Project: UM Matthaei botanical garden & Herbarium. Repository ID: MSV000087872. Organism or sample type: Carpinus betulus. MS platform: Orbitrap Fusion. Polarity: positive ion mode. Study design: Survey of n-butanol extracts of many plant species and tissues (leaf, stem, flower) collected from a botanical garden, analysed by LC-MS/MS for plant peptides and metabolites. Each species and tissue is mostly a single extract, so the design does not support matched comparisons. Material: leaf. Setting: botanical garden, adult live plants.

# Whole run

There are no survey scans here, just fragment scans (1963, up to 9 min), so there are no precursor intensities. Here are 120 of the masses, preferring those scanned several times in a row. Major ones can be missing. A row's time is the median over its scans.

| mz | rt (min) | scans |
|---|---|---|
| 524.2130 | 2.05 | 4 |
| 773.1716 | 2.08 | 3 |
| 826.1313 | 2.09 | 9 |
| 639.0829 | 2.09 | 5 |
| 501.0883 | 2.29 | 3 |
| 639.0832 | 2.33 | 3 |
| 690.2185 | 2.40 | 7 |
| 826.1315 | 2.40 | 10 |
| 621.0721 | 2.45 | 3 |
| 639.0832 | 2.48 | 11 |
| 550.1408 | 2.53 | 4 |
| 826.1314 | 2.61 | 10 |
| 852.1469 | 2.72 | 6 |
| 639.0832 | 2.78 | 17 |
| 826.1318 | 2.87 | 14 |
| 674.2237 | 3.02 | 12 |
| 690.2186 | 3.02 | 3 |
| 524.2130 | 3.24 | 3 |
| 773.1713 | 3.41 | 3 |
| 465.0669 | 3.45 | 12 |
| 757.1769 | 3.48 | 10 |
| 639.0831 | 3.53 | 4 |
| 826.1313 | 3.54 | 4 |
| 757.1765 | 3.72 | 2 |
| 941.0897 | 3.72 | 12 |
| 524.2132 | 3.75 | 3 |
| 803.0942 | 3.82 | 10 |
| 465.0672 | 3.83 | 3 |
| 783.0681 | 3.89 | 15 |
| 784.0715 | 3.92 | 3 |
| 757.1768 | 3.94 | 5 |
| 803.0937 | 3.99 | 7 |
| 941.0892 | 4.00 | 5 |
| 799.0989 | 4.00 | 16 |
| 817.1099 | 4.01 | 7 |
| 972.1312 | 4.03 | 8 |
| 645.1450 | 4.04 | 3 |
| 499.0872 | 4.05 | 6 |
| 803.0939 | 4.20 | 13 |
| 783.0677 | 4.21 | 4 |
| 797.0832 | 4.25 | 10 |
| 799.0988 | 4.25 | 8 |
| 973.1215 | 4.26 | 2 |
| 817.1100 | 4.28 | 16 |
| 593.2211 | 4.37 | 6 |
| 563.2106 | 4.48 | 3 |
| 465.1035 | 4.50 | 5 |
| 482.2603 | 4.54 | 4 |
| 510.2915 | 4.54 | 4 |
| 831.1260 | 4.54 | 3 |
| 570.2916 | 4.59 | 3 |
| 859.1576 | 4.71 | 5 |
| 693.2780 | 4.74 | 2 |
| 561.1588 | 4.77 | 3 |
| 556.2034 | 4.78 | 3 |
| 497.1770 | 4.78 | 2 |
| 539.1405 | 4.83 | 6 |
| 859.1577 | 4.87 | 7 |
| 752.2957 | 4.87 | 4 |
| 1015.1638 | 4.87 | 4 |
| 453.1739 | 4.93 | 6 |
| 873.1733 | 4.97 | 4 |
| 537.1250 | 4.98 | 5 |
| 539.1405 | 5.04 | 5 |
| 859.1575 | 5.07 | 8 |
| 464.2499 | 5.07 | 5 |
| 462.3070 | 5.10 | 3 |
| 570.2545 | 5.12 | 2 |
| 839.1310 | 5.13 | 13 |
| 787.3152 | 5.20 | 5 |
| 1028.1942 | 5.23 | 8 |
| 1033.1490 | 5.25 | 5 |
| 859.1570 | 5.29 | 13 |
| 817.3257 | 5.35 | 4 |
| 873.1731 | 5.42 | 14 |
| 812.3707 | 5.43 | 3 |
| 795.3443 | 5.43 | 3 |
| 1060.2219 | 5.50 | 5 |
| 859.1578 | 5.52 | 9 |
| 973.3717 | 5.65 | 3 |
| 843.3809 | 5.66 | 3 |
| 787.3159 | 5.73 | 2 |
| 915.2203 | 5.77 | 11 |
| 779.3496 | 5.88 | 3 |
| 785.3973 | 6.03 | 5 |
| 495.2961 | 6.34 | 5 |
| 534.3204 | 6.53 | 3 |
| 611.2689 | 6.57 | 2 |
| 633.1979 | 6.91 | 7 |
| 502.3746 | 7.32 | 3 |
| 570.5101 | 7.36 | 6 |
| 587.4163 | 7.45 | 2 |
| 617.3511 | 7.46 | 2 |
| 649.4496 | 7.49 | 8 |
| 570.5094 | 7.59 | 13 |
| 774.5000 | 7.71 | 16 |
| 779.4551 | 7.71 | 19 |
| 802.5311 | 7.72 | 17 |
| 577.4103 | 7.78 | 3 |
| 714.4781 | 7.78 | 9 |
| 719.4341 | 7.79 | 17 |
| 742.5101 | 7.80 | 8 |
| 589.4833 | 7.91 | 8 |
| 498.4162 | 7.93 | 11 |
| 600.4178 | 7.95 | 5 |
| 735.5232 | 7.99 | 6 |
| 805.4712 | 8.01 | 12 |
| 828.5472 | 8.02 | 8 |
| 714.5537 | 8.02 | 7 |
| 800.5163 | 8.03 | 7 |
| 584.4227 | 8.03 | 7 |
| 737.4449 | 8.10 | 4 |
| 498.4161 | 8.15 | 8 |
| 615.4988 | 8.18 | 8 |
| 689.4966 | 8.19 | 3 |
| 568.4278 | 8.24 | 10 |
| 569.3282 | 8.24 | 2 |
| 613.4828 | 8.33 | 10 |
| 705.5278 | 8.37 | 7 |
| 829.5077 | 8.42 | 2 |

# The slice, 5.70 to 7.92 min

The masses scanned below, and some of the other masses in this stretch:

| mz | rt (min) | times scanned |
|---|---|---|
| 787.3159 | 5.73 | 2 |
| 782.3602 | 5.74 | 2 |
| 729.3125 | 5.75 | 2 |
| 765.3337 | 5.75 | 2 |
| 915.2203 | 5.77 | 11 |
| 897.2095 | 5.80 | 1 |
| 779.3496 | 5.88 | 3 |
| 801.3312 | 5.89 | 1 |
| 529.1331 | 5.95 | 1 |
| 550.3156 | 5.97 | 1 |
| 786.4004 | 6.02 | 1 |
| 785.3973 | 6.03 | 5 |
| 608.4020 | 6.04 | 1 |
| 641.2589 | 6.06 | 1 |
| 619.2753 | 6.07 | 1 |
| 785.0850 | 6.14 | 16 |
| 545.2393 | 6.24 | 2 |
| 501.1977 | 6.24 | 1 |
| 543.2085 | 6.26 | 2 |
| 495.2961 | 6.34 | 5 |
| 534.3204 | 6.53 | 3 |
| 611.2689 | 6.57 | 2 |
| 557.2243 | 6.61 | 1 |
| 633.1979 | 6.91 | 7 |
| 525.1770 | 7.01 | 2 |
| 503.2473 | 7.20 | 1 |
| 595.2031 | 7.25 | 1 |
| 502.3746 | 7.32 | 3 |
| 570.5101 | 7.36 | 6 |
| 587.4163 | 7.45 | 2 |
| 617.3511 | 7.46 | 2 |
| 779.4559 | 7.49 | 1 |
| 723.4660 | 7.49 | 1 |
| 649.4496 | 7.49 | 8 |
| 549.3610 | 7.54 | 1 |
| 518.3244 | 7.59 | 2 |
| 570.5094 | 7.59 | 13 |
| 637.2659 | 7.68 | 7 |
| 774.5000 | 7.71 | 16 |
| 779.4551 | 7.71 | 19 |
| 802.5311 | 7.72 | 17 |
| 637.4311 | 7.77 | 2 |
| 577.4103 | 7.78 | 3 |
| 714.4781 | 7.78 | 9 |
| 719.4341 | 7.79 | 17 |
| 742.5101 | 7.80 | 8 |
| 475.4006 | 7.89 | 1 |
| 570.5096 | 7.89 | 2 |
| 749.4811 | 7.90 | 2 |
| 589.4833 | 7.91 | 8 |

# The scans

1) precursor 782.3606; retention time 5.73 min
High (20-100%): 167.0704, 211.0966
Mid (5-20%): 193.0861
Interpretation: Assigned ions: 211.0966 C11H15O4+, 193.0861 C11H13O3+, 167.0704 C9H11O3+. Ion formula probably C38H56NO16+.

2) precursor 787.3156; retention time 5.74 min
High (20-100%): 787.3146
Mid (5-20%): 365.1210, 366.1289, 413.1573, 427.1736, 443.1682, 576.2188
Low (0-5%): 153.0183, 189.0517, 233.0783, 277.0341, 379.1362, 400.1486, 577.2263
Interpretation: Peaks explained: 413.1573 C21H26NaO7+, 365.1210 C16H22NaO8+, 153.0183 C7H5O4+. Ion C38H52NaO16+, likely [M+Na]+ of C38H52O16; structure open. Likely class: Lignan glycosides.

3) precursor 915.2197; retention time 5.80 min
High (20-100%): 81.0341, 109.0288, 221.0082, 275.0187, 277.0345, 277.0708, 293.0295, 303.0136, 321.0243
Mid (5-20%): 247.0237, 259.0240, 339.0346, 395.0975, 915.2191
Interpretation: Fragments with one fitting formula: 109.0288 C6H5O2+, 81.0341 C5H5O+.

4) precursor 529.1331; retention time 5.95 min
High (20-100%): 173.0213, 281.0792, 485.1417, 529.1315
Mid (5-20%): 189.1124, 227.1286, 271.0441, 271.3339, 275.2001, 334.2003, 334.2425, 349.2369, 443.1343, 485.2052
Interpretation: Fragments: 485.1417 C23H26NaO10+, 443.1343 C23H23O9+, 281.0792 C15H14NaO4+, 173.0213 C8H6NaO3+. Ion C24H26NaO12+, likely [M+Na]+ of C24H26O12; structure open.

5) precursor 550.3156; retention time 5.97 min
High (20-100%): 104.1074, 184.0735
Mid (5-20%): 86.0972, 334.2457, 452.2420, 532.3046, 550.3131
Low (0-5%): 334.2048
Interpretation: Fragments: 184.0735 C5H15NO4P+, 104.1074 C5H14NO+. The ion is C26H49NO9P+. Likely class: Glycerophospholipids.

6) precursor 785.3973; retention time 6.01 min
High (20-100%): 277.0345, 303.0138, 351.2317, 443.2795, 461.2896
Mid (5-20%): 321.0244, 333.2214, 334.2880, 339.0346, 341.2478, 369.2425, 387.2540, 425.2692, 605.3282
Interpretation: Assigned ions: 461.2896 C27H41O6+, 443.2795 C27H39O5+, 369.2425 C24H33O3+, 351.2317 C24H31O2+, 333.2214 C24H29O+, 277.0345 C13H9O7+. Ion C39H61O16+, likely [M+H]+ of C39H60O16; structure open.

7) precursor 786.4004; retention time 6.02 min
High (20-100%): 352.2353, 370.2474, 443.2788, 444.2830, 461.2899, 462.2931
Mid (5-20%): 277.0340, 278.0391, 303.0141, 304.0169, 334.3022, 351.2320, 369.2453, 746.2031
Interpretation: Ion formula probably C39H61O16+. The selected precursor is its M+1 isotope peak.

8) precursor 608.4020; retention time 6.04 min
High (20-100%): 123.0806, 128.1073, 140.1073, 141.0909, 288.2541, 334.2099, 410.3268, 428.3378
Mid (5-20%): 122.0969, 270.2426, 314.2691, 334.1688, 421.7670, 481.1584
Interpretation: Losses from the precursor: C6H12O6 to 428.3378. Fragments with one fitting formula: 140.1073 C8H14NO+, 128.1073 C7H14NO+, 123.0806 C8H11O+, 122.0969 C8H12N+.

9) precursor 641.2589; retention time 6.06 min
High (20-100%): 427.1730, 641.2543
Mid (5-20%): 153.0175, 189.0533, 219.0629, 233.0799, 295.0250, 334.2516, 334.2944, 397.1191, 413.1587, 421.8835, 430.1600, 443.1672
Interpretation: Ion formula probably C32H42NaO12+. A better scan would help confirm this.

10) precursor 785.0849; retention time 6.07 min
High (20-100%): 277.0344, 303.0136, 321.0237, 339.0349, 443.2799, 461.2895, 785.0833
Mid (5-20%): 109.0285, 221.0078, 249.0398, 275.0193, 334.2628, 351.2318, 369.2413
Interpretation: Fragment formulas: 339.0349 C14H11O10+, 321.0237 C14H9O9+, 277.0344 C13H9O7+. Ion C34H25O22+, likely [M+H]+ of C34H24O22; structure open. Likely class: Tannins.

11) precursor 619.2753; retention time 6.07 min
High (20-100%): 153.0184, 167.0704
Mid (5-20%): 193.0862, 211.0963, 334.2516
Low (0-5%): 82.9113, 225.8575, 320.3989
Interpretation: Ion C33H39N4O8+, likely [M+H]+ of C33H38N4O8; structure open. A better scan would help confirm this.

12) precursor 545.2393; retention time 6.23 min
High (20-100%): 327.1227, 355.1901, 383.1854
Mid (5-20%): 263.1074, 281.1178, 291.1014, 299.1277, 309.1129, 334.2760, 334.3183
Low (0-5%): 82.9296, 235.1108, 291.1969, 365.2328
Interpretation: Ion formula probably C29H37O10+. A better scan would help confirm this.

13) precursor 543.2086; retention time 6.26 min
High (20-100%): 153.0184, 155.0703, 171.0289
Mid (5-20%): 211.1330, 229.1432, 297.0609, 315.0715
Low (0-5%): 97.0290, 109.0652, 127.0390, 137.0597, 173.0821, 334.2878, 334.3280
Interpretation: The ion is C25H35O13+.

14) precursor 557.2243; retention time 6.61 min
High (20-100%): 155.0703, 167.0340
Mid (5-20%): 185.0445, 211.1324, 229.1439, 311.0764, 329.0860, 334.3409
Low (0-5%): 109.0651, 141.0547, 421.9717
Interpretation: Candidate ion formulas, none certain: C26H37O13+, score 0.55. The first would be C26H36O13 as [M+H]+. Assuming C26H37O13+: assigned ions: 211.1324 C12H19O3+, 167.0340 C8H7O4+, 155.0703 C8H11O3+.

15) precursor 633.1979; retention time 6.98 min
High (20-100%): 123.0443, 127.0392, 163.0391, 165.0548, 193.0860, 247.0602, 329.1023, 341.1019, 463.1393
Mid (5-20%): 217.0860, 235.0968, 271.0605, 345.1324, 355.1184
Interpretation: Peaks explained: 463.1393 C26H23O8+, 123.0443 C7H7O2+. Ion C34H33O12+, likely [M+H]+ of C34H32O12; structure open. Likely class: Flavonoids.

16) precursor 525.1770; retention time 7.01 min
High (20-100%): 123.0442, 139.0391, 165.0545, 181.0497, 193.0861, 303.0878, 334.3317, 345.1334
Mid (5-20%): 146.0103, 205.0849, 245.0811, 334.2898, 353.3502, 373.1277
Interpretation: Candidate ion formulas, none certain: C28H29O10+, score 0.43. Fragments with one fitting formula: 139.0391 C7H7O3+, 123.0442 C7H7O2+.

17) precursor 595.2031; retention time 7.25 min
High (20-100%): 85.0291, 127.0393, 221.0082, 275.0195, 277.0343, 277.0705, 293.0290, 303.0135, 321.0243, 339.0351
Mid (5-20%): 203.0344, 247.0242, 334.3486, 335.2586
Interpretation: Fragment formulas: 339.0351 C14H11O10+, 321.0243 C14H9O9+, 277.0343 C13H9O7+. Ion formula probably C28H35O14+.

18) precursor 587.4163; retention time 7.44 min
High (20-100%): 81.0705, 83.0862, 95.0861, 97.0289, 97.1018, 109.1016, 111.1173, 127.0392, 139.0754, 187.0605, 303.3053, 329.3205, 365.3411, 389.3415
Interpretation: Fragments with one fitting formula: 109.1016 C8H13+, 97.1018 C7H13+, 95.0861 C7H11+, 83.0862 C6H11+, 81.0705 C6H9+.

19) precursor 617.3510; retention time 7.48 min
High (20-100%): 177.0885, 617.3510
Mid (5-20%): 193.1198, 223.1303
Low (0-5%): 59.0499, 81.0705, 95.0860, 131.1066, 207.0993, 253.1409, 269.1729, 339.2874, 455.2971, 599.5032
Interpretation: Fragments with one fitting formula: 95.0860 C7H11+, 81.0705 C6H9+, 59.0499 C3H7O+.

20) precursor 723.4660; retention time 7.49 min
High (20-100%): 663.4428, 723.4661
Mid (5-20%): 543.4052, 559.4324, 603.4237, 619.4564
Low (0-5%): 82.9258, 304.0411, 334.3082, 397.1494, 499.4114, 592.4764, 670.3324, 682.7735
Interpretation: Peaks explained: 663.4428 C36H64NaO9+, 559.4324 C33H60NaO5+, 543.4052 C32H56NaO5+, 397.1494 C19H25O9+. Ion C38H68NaO11+, likely [M+Na]+ of C38H68O11; structure open.

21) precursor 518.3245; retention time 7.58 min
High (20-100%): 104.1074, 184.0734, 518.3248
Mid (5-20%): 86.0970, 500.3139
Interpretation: Assigned ions: 500.3139 C26H47NO6P+, 184.0734 C5H15NO4P+, 104.1074 C5H14NO+. [M+H]+ of LPC 18:3, C26H48NO7P (rule-based lipid annotation).

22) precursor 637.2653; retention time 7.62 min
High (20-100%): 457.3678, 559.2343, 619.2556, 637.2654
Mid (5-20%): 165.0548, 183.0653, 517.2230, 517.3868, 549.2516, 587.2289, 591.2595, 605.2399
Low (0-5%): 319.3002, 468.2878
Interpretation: Fragments: 619.2556 C36H35N4O6+, 587.2289 C35H31N4O5+, 559.2343 C34H31N4O4+, 165.0548 C9H9O3+. Ion C36H37N4O7+, likely [M+H]+ of C36H36N4O7; structure open. Likely class: Tetrapyrroles and derivatives.

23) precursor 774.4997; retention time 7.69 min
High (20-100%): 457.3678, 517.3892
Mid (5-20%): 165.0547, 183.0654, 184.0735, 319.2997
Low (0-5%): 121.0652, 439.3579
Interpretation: Fragment formulas: 517.3892 C32H53O5+, 457.3678 C30H49O3+. Ion C40H72NO13+, likely [M+NH4]+ of C40H68O13; structure open.

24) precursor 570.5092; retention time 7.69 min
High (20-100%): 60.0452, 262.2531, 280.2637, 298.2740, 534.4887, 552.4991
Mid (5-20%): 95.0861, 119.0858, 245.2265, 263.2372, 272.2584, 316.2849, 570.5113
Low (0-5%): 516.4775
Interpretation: Peaks explained: 552.4991 C34H66NO4+, 280.2637 C18H34NO+, 60.0452 C2H6NO+. Ion C34H68NO5+, likely [M+H]+ of C34H67NO5; structure open.

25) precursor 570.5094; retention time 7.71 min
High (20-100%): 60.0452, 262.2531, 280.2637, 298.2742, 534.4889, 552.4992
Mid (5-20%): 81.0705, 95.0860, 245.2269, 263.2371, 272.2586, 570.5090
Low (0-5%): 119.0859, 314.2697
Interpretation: Fragments: 552.4992 C34H66NO4+, 280.2637 C18H34NO+, 262.2531 C18H32N+, 60.0452 C2H6NO+. Ion C34H68NO5+, likely [M+H]+ of C34H67NO5; structure open.

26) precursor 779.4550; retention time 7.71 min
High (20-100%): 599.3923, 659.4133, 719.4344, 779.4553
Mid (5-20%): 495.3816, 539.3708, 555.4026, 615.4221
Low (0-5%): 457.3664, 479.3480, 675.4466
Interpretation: Elutes with scan 23, and the two masses fit one molecule, C40H68O13, as [M+NH4]+ there and [M+Na]+ here. That would make the ion C40H68NaO13+.

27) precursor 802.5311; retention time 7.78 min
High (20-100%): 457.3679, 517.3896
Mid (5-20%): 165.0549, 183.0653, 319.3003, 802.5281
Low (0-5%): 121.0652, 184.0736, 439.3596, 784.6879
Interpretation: Ion C44H78NNaO8P+, likely [M+Na]+ of C44H78NO8P; structure open. A better scan would help confirm this.

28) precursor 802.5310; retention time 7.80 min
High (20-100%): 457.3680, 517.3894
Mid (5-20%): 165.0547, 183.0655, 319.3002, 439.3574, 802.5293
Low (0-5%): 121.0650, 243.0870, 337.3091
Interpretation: Likely the lipid PC 36:5 (C44H78NO8P, [M+Na]+). A better scan would help confirm this.

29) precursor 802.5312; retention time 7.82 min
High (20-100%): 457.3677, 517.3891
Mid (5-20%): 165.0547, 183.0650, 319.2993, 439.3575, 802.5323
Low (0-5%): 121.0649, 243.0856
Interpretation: Likely the lipid PC 36:5 (C44H78NO8P, [M+Na]+). A better scan would help confirm this.

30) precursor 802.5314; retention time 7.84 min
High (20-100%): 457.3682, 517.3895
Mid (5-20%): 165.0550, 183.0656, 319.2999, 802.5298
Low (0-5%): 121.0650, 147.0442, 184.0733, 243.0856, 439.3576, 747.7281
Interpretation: Ion C44H78NNaO8P+, likely [M+Na]+ of C44H78NO8P; structure open. A better scan would help confirm this.

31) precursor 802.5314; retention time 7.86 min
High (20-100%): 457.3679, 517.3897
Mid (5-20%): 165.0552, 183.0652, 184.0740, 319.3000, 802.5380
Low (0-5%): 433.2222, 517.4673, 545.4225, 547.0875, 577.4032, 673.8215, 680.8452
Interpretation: Ion formula probably C44H78NNaO8P+. A better scan would help confirm this.

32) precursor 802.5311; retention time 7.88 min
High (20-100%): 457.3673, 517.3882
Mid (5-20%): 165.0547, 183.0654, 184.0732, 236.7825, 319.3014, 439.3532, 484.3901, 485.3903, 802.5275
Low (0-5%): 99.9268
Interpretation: Ion formula probably C44H78NNaO8P+. A better scan would help confirm this.

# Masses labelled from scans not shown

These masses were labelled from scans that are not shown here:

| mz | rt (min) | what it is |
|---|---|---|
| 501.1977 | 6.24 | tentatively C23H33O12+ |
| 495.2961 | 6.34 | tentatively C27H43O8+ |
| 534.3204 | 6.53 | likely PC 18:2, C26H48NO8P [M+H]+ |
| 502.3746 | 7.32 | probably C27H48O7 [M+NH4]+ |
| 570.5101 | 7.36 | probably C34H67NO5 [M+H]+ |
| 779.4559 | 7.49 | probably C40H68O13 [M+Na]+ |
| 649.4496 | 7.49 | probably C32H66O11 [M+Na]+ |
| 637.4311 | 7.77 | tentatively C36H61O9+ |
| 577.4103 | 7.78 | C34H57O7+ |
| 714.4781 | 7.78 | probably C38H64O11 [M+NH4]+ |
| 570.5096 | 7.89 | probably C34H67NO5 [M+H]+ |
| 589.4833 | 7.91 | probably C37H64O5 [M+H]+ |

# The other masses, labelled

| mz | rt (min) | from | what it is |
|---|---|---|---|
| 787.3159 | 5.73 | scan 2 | probably C38H52O16 [M+Na]+ |
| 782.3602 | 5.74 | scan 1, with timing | probably [M+NH4]+ of the molecule that gives 787.3159 (C38H52O16) |
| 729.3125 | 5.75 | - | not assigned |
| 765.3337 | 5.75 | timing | probably [M+H]+ of the molecule that gives 787.3159 (C38H52O16) |
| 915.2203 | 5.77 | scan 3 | not assigned |
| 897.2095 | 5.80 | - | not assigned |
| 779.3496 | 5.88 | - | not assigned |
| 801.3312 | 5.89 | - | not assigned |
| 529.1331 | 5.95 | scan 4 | probably C24H26O12 [M+Na]+ |
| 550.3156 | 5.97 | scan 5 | C26H49NO9P+ |
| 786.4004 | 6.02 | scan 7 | perhaps an isotope peak of C39H61O16+ |
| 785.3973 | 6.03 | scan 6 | probably C39H60O16 [M+H]+ |
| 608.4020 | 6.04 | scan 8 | not assigned |
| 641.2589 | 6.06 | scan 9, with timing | tentatively C32H42NaO12+, though it may just be [M+Na]+ of the molecule that gives 619.2753 (C33H38N4O8) |
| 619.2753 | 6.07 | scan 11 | probably C33H38N4O8 [M+H]+ |
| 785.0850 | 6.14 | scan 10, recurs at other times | probably C34H24O22 [M+H]+ (perhaps background, or a peak's tail) |
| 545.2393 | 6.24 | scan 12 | tentatively C29H37O10+ |
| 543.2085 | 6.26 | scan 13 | C25H35O13+ |
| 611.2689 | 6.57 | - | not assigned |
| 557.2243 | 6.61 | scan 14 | not assigned |
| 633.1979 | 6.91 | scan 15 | probably C34H32O12 [M+H]+ |
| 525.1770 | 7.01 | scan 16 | not assigned |
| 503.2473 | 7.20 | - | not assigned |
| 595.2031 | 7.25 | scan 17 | tentatively C28H35O14+ |
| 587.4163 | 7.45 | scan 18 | not assigned |
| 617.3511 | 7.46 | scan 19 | not assigned |
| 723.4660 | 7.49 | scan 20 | probably C38H68O11 [M+Na]+ |
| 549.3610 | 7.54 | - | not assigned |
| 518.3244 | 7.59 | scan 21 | LPC 18:3, C26H48NO7P [M+H]+ |
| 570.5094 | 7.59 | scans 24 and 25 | probably C34H67NO5 [M+H]+ |
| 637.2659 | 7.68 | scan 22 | probably C36H36N4O7 [M+H]+ |
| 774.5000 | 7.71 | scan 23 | probably C40H68O13 [M+NH4]+ |
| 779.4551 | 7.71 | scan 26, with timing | probably [M+Na]+ of the molecule that gives 774.5000 (C40H68O13) |
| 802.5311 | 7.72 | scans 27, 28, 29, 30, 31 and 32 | likely PC 36:5, C44H78NO8P [M+Na]+ |
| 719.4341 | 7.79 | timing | probably [M+Na]+ of the molecule that gives 714.4781 (C38H64O11) |
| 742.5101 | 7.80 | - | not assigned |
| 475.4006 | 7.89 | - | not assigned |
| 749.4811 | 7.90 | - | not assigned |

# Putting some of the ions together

- At 5.73 min, 3 masses probably come from one molecule, C38H52O16: 787.3159 [M+Na]+, 765.3337 [M+H]+ and 782.3602 [M+NH4]+.
- At 7.71 min, 2 masses probably come from one molecule, C40H68O13: 774.5000 [M+NH4]+ and 779.4551 [M+Na]+.
- At 7.78 min, 2 masses probably come from one molecule, C38H64O11: 714.4781 [M+NH4]+ and 719.4341 [M+Na]+.